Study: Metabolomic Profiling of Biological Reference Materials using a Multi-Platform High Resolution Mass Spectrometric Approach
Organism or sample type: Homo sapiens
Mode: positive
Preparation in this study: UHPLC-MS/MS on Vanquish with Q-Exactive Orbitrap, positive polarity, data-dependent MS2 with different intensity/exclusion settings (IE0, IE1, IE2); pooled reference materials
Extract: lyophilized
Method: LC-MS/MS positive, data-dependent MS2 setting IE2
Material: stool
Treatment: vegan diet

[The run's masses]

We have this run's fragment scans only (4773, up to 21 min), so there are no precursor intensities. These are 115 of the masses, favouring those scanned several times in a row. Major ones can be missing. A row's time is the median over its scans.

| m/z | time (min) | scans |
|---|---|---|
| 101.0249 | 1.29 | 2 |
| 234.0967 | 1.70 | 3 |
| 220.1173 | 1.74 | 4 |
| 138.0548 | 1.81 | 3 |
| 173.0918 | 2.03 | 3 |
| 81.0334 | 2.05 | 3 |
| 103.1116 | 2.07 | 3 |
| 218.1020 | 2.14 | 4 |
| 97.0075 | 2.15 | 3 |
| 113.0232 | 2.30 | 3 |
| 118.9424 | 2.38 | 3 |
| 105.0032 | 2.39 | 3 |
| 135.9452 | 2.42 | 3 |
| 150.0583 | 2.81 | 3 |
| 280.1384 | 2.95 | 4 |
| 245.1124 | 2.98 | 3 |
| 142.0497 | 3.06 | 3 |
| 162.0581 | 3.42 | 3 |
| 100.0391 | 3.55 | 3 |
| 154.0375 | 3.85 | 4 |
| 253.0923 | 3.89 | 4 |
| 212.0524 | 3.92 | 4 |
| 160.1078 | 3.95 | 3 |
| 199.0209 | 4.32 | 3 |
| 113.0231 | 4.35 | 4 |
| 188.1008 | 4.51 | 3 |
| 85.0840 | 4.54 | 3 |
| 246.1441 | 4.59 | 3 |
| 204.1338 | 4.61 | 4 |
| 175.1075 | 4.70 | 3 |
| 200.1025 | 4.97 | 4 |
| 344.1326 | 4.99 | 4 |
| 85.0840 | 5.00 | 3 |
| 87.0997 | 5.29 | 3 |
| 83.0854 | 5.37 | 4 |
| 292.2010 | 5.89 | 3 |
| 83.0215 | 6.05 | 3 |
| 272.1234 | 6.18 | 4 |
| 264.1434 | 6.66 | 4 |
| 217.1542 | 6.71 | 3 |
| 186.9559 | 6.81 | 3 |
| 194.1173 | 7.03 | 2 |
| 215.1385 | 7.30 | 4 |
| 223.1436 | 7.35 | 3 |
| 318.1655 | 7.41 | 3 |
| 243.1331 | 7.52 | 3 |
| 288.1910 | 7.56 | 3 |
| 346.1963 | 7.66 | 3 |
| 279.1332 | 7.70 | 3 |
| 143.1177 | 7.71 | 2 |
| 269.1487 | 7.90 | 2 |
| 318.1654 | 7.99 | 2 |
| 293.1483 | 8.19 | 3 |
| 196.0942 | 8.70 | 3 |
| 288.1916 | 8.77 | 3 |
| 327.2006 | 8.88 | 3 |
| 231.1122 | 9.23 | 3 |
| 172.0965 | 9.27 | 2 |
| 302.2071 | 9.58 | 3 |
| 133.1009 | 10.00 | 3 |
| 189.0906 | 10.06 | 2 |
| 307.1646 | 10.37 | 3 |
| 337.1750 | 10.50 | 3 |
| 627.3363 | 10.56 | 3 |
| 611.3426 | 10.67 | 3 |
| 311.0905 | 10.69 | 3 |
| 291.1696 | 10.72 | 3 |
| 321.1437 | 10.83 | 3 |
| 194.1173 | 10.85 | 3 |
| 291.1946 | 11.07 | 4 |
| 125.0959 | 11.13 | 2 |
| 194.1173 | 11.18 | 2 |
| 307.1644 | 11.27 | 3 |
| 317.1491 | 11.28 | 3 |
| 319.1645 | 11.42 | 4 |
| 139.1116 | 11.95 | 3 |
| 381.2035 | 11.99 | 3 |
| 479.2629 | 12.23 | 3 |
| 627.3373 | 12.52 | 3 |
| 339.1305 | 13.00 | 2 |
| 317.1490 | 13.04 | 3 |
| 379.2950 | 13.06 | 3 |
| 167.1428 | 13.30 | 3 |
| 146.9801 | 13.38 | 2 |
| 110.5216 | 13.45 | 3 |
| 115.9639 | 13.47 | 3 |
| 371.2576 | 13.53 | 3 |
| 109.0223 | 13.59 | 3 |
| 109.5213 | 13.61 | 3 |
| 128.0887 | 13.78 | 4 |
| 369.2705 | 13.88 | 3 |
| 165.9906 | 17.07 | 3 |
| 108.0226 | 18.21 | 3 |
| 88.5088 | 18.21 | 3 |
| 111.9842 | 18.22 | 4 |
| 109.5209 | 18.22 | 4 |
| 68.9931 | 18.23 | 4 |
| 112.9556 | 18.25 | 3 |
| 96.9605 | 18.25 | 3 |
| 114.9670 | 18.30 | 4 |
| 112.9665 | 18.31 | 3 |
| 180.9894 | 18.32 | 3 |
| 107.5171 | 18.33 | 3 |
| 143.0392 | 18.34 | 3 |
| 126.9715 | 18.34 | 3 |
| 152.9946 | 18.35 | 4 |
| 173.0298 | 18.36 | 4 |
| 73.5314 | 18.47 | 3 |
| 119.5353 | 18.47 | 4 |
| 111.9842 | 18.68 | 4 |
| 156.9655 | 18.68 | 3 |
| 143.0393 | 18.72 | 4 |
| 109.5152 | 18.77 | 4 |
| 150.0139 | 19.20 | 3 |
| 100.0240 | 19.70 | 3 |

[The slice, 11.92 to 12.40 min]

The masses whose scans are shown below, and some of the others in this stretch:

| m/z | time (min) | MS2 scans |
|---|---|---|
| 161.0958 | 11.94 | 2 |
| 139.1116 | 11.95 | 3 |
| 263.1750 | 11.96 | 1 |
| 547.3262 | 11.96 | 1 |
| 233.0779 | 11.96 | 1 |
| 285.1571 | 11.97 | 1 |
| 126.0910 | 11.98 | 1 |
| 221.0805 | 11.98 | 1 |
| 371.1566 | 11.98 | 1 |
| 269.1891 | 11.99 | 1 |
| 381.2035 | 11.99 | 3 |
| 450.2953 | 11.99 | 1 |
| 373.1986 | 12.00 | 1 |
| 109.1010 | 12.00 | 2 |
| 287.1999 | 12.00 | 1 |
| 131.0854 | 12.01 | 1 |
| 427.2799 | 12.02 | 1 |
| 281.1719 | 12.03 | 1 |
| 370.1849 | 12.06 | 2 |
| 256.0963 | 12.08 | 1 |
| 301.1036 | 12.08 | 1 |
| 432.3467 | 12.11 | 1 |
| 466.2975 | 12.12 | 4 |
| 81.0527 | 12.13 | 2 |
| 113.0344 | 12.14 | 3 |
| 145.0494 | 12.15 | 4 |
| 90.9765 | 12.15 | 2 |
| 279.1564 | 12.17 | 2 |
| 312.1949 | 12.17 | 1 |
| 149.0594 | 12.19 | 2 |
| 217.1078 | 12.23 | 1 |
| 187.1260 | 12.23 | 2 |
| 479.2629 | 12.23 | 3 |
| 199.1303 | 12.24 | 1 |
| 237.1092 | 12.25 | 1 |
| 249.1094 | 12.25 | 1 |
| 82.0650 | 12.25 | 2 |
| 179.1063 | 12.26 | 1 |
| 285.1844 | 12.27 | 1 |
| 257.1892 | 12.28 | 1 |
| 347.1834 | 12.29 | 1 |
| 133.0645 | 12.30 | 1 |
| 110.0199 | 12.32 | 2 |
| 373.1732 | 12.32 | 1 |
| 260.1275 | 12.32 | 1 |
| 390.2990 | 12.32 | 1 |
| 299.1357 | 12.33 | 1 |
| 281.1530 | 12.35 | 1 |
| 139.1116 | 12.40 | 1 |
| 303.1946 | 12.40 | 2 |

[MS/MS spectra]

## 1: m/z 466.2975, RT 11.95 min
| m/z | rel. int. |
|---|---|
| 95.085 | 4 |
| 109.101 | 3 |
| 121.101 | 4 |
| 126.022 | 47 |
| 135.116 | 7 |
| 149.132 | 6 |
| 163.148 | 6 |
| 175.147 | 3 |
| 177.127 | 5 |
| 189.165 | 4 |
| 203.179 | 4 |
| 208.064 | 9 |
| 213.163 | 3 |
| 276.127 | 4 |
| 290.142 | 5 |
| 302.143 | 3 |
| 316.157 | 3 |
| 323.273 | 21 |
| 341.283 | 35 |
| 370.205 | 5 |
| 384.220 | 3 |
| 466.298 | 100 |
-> Neutral formula C26H45NO5S ([M+H-H2O]+); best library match Taurolithocholic acid, SMILES C1(C(C)CCC(=O)NCCS(=O)(=O)O)CCC2C3CCC4CC(O)CCC4(C)C3CCC12C.
Annotated peaks: m/z 466.298 C26H44NO4S+ precursor | m/z 384.220 C20H34NO4S+ (loss of C6H10) | m/z 370.205 C19H32NO4S+ (loss of C7H12) | m/z 341.283 C24H37O+ | m/z 323.273 C24H35+ | m/z 316.157 C15H26NO4S+ | m/z 302.143 C14H24NO4S+ | m/z 290.142 C13H24NO4S+ | m/z 276.127 C12H22NO4S+ | m/z 213.163 C16H21+ | m/z 208.064 C7H14NO4S+ (piece *C(C)CCC(=O)NCCS(=O)(=O)O) | m/z 203.179 C15H23+ | m/z 177.127 C12H17O+ | m/z 175.147 C13H19+ | m/z 163.148 C12H19+ | m/z 149.132 C11H17+ | m/z 135.116 C10H15+ | m/z 126.022 C2H8NO3S+ | m/z 121.101 C9H13+ | m/z 109.101 C8H13+ | m/z 95.085 C7H11+

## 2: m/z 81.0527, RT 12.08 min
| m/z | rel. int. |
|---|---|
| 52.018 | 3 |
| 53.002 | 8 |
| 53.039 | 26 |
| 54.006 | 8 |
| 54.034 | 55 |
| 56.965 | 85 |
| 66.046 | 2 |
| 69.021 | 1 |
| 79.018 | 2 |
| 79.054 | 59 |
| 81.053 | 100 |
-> Not annotated.

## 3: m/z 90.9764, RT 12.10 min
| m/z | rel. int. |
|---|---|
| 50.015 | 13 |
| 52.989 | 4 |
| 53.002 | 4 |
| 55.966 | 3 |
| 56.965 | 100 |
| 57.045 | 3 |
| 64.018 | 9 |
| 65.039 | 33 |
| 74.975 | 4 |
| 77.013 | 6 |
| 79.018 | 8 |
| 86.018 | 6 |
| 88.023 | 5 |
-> Unknown.

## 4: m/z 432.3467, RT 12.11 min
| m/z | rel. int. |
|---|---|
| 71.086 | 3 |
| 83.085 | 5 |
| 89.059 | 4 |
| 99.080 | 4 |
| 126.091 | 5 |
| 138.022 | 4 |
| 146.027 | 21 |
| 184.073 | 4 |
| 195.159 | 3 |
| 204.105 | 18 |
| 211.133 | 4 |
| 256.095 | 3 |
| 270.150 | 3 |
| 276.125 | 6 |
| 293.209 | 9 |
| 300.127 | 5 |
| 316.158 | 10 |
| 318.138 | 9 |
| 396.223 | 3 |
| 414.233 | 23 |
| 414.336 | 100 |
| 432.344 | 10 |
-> Tentatively Peimine, CC1CCC2N(C1)CC1C3CC4C(CC(O)C5CC(O)CCC54C)C3CCC1C2(C)O or a related isomer (C27H45NO3, [M+H]+).
Annotated peaks: m/z 432.344 C27H46NO3+ precursor | m/z 414.336 C27H44NO2+ (loss of H2O) | m/z 211.133 C12H19O3+ | m/z 126.091 C7H12NO+ | m/z 83.085 C6H11+
Candidates for C27H45NO3 [M+H]+, with the chance of each: 0.36 Peimine, CC1CCC2N(C1)CC1C3CC4C(CC(O)C5CC(O)CCC54C)C3CCC1C2(C)O | 0.64 something else

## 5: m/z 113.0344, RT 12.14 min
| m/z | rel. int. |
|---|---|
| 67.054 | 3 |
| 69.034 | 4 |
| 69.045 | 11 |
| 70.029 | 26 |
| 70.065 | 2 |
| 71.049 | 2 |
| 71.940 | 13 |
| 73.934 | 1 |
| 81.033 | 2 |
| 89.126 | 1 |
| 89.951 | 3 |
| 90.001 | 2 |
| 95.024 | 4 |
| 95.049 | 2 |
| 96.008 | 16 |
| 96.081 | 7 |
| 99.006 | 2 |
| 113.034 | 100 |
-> Tentatively Uracil, O=c1cc[nH]c(=O)[nH]1 (C4H4N2O2, [M+H]+).
Annotated peaks: m/z 113.034 C4H5N2O2+ precursor | m/z 96.008 C4H2NO2+ (loss of NH3) | m/z 95.024 C4H3N2O+ (loss of H2O) | m/z 70.029 C3H4NO+ (loss of HNCO) | m/z 69.045 C3H5N2+ (loss of CO2)
Candidates for C4H4N2O2 [M+H]+, with the chance of each: 0.63 Uracil, O=c1cc[nH]c(=O)[nH]1 | 0.37 something else

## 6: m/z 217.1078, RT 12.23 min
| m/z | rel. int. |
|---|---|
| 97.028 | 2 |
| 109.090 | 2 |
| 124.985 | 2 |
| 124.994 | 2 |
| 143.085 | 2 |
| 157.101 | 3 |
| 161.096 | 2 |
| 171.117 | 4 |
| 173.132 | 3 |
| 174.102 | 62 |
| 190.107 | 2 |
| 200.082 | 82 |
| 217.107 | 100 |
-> Likely formula C11H12N4O ([M+H]+, ion C11H13N4O+).
Annotated peaks: m/z 217.107 C11H13N4O+ precursor | m/z 200.082 C11H10N3O+ (loss of NH3) | m/z 174.102 C10H12N3+ (loss of HNCO)

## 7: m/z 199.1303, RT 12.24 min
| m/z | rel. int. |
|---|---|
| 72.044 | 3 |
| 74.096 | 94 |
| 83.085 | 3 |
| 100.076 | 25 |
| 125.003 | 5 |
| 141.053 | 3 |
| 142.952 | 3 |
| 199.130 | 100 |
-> By mass alone: 74.096 C4H12N+.

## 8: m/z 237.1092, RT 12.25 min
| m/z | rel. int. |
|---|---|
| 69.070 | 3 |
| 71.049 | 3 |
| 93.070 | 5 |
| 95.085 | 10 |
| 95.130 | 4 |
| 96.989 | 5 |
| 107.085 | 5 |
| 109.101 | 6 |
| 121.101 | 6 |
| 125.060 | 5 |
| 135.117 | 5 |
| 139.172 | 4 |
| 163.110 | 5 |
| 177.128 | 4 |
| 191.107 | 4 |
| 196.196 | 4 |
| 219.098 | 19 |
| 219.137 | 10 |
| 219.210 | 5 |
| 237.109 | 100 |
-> Best ion formula, uncertain: C11H18NaO4+.
Annotated peaks: m/z 237.109 C11H18NaO4+ precursor | m/z 219.098 C11H16NaO3+ (loss of H2O) | m/z 163.110 C9H16NaO+ (loss of C2H2O3) | m/z 135.117 C10H15+ | m/z 125.060 C7H9O2+ | m/z 121.101 C9H13+ | m/z 109.101 C8H13+ | m/z 107.085 C8H11+ | m/z 96.989 C2H2NaO3+ | m/z 95.085 C7H11+ | m/z 93.070 C7H9+ | m/z 71.049 C4H7O+ | m/z 69.070 C5H9+

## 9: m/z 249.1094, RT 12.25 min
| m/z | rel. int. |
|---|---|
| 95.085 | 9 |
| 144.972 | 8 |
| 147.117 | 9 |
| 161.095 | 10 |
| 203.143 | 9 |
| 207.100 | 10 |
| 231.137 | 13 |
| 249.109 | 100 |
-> Best ion formula, uncertain: C12H18NaO4+.
Annotated peaks: m/z 249.109 C12H18NaO4+ precursor | m/z 207.100 C10H16NaO3+ (loss of C2H2O) | m/z 161.095 C11H13O+ | m/z 147.117 C11H15+ | m/z 95.085 C7H11+

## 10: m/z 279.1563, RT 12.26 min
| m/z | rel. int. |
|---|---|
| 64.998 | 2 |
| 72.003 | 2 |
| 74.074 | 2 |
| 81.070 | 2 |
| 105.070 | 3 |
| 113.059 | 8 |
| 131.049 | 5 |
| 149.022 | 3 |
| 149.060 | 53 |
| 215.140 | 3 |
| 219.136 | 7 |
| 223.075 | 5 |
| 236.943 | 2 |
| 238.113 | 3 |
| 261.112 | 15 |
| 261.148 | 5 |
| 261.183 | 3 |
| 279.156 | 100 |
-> Best ion formula, uncertain: C14H24NaO4+. Another ion of the same compound would help confirm this.
Annotated peaks: m/z 279.156 C14H24NaO4+ precursor | m/z 219.136 C12H20NaO2+ (loss of C2H4O2) | m/z 215.140 C13H20NaO+ (loss of CH2O2 + H2O) | m/z 149.060 C9H9O2+ | m/z 131.049 C9H7O+ | m/z 113.059 C6H9O2+ | m/z 105.070 C8H9+

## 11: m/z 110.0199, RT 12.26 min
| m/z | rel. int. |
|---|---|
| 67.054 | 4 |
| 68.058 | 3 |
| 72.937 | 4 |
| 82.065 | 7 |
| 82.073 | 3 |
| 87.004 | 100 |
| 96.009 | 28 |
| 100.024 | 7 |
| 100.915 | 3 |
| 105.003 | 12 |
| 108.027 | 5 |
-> Likely inorganic or metal-containing ion.

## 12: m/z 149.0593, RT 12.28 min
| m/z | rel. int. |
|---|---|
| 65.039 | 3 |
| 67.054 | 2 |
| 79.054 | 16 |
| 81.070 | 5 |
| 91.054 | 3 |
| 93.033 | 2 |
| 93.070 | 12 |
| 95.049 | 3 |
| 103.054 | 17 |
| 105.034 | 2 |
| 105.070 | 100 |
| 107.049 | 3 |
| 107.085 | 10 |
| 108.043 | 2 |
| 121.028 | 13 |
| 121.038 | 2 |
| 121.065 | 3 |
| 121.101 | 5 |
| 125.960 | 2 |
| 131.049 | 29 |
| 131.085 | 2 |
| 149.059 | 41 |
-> The ion is C9H9O2+.
Annotated peaks: m/z 149.059 C9H9O2+ precursor | m/z 131.049 C9H7O+ (loss of H2O) | m/z 121.028 C7H5O2+ (loss of C2H4) | m/z 105.070 C8H9+ (loss of CO2) | m/z 103.054 C8H7+ (loss of CH2O2) | m/z 93.070 C7H9+ (loss of C2O2) | m/z 79.054 C6H7+ (loss of C3H2O2)

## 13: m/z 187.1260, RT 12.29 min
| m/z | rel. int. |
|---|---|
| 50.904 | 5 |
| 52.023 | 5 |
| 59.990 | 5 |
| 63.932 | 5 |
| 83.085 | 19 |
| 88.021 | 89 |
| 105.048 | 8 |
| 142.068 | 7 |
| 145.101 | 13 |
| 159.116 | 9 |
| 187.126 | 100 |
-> [M+H]+ of C9H18N2S, probably 3-cyclohexyl-1,1-dimethylthiourea, CN(C)C(=S)NC1CCCCC1.
Annotated peaks: m/z 187.126 C9H19N2S+ precursor | m/z 142.068 C7H12NS+ (loss of C2H7N) | m/z 105.048 C3H9N2S+ (loss of C6H10) | m/z 88.021 C3H6NS+ (loss of C6H13N) | m/z 83.085 C6H11+ (piece *C1CCCCC1) | m/z 59.990 CH2NS+
Candidates for C9H18N2S [M+H]+, with the chance of each: 0.73 3-cyclohexyl-1,1-dimethylthiourea, CN(C)C(=S)NC1CCCCC1 | 0.27 something else

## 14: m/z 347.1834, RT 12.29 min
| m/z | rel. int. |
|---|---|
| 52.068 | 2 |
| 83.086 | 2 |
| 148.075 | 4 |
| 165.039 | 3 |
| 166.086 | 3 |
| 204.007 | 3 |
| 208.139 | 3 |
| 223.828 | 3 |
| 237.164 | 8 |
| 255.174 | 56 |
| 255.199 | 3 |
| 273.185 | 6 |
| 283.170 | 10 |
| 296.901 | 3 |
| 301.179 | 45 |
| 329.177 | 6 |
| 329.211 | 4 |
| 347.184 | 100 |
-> Best ion formula, uncertain: C20H27O5+.
Annotated peaks: m/z 347.184 C20H27O5+ precursor | m/z 301.179 C19H25O3+ (loss of CH2O2) | m/z 283.170 C19H23O2+ (loss of CH2O2 + H2O) | m/z 273.185 C18H25O2+ (loss of C2H2O3) | m/z 255.174 C18H23O+ (loss of C2H4O4) | m/z 237.164 C18H21+

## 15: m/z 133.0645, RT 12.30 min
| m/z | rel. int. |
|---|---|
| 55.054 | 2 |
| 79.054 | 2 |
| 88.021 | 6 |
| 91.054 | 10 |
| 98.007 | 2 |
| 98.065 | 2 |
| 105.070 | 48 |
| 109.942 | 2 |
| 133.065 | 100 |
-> The ion is C9H9O+.
Annotated peaks: m/z 133.065 C9H9O+ precursor | m/z 105.070 C8H9+ (loss of CO) | m/z 91.054 C7H7+ (loss of C2H2O) | m/z 79.054 C6H7+ (loss of C3H2O)

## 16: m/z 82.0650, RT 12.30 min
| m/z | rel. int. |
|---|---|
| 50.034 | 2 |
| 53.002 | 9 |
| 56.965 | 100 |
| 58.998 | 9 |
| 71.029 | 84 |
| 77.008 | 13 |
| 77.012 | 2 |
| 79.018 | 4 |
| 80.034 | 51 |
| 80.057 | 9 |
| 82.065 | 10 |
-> The ion is C5H8N+. Another ion of the same compound would help confirm this. Some main peaks are unassigned, so the spectrum may be mixed.

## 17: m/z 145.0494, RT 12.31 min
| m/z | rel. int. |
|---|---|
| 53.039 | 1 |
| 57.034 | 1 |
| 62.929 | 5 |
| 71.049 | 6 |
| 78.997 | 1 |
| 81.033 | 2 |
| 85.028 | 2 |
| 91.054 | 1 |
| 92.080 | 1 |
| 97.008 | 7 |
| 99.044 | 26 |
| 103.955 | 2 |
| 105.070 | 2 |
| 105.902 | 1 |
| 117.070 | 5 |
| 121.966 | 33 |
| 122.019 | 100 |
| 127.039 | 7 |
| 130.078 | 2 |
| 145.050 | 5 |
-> The ion is C6H9O4+. Some main peaks are unassigned, so the spectrum may be mixed.

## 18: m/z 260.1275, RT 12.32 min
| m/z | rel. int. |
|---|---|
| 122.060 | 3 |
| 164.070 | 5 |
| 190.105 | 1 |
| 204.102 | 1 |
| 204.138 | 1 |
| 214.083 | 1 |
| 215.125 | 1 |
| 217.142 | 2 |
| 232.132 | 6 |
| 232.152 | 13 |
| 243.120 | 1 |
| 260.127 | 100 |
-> The ion is C15H18NO3+. Another ion of the same compound would help confirm this.

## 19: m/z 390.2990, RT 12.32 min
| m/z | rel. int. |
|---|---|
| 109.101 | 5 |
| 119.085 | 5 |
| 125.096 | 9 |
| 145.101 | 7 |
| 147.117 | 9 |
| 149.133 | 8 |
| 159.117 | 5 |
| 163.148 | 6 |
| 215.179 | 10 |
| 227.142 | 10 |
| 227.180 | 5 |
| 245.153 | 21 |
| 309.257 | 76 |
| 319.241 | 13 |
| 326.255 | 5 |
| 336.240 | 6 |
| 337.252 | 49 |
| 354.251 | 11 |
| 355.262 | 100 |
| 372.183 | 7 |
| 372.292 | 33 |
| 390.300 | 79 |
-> The ion is C24H40NO3+.
Annotated peaks: m/z 390.300 C24H40NO3+ precursor | m/z 355.262 C24H35O2+ (loss of H2O + NH3) | m/z 337.252 C24H33O+ (loss of 2 H2O + NH3) | m/z 319.241 C24H31+ | m/z 309.257 C23H33+ | m/z 245.153 C16H21O2+ | m/z 227.180 C17H23+ | m/z 215.179 C16H23+ | m/z 163.148 C12H19+ | m/z 159.117 C12H15+ | m/z 149.133 C11H17+ | m/z 147.117 C11H15+ | m/z 145.101 C11H13+ | m/z 125.096 C8H13O+ | m/z 119.085 C9H11+ | m/z 109.101 C8H13+

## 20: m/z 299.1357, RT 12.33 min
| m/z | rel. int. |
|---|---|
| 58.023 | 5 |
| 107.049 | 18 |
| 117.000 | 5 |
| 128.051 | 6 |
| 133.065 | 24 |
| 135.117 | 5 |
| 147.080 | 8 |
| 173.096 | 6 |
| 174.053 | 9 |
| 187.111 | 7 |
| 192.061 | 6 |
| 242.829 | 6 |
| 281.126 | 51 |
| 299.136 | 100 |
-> Best ion formula, uncertain: C15H20N2NaO3+. This scan alone may not settle the call.
Annotated peaks: m/z 299.136 C15H20N2NaO3+ precursor | m/z 281.126 C15H18N2NaO2+ (loss of H2O) | m/z 187.111 C13H15O+ | m/z 174.053 C8H9NNaO2+ | m/z 173.096 C12H13O+ | m/z 147.080 C10H11O+ | m/z 135.117 C10H15+ | m/z 133.065 C9H9O+ | m/z 107.049 C7H7O+

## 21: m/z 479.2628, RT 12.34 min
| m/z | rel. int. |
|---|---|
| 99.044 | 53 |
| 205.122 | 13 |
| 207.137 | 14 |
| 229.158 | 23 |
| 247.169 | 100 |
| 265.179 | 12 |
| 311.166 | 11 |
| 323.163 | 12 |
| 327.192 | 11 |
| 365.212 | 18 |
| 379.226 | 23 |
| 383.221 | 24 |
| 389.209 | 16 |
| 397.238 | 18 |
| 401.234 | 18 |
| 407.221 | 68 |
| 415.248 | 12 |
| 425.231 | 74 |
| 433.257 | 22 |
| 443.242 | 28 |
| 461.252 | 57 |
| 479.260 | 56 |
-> Mass differences fit H2O to 461.252, 2 H2O to 443.242, CH2O2 to 433.257, 3 H2O to 425.231. By mass alone: 99.044 C5H7O2+.

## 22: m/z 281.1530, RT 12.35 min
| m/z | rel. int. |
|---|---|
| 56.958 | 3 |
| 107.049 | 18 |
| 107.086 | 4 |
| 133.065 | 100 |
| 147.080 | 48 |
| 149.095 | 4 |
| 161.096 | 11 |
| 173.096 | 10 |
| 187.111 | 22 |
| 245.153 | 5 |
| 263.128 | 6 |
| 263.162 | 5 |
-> The ion is C19H21O2+.
Annotated peaks: m/z 187.111 C13H15O+ (loss of C6H6O) | m/z 173.096 C12H13O+ | m/z 161.096 C11H13O+ | m/z 149.095 C10H13O+ | m/z 147.080 C10H11O+ | m/z 133.065 C9H9O+ | m/z 107.049 C7H7O+

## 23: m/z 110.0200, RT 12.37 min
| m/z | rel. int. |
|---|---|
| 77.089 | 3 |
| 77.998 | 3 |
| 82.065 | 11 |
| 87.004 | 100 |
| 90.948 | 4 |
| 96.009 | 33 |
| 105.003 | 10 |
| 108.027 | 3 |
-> Likely inorganic or metal-containing ion.

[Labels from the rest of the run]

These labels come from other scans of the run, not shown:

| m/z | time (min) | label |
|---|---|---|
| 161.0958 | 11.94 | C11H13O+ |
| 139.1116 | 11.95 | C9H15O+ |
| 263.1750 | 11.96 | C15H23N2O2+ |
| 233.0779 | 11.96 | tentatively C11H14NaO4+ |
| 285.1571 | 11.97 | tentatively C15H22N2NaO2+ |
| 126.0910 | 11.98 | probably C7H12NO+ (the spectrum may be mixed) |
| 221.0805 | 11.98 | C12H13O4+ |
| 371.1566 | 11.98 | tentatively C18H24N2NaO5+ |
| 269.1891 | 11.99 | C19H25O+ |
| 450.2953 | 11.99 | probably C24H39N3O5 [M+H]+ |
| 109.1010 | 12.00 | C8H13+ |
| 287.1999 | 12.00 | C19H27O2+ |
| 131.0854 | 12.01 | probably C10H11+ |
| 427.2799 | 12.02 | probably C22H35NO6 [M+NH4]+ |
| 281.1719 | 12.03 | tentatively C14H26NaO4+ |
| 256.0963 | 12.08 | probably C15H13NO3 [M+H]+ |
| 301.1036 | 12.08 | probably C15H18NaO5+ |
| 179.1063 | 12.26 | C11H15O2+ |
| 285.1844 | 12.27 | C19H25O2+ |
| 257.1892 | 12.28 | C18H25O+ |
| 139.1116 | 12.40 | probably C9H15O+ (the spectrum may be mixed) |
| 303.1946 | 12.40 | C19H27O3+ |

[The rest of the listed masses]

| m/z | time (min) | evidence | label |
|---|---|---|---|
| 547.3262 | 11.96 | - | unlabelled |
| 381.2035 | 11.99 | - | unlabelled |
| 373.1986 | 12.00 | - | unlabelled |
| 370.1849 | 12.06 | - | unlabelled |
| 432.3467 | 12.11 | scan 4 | tentatively Peimine or an isomer, C27H45NO3 [M+H]+ |
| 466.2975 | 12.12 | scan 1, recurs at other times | putatively Taurolithocholic acid, C26H45NO5S [M+H-H2O]+ (perhaps background, or a peak's tail) |
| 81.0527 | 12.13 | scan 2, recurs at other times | unlabelled (perhaps background, or a peak's tail) |
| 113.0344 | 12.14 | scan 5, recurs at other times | tentatively Uracil, C4H4N2O2 [M+H]+ (perhaps background, or a peak's tail) |
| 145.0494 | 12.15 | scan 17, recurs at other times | probably C6H9O4+ (the spectrum may be mixed) (perhaps background, or a peak's tail) |
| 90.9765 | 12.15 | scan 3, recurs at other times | unlabelled (perhaps background, or a peak's tail) |
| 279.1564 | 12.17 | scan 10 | tentatively C14H24NaO4+ |
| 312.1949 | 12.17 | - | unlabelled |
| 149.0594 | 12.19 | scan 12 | C9H9O2+ |
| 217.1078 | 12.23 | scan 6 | probably C11H12N4O [M+H]+ |
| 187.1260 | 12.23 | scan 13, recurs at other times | likely 3-cyclohexyl-1,1-dimethylthiourea, C9H18N2S [M+H]+ (perhaps background, or a peak's tail) |
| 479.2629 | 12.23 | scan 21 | unlabelled |
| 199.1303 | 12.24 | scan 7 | unlabelled |
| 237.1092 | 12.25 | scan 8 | tentatively C11H18NaO4+ |
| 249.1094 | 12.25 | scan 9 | tentatively C12H18NaO4+ |
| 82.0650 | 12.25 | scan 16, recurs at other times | probably C5H8N+ (the spectrum may be mixed) (perhaps background, or a peak's tail) |
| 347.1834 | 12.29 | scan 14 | tentatively C20H27O5+ |
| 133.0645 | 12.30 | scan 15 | C9H9O+ |
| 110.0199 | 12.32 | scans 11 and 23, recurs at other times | probably an inorganic or metal-containing ion (perhaps background, or a peak's tail) |
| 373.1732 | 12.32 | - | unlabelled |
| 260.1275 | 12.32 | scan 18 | probably C15H18NO3+ |
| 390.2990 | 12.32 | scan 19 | C24H40NO3+ |
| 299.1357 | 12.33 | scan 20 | tentatively C15H20N2NaO3+ |
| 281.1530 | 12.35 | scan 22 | C19H21O2+ |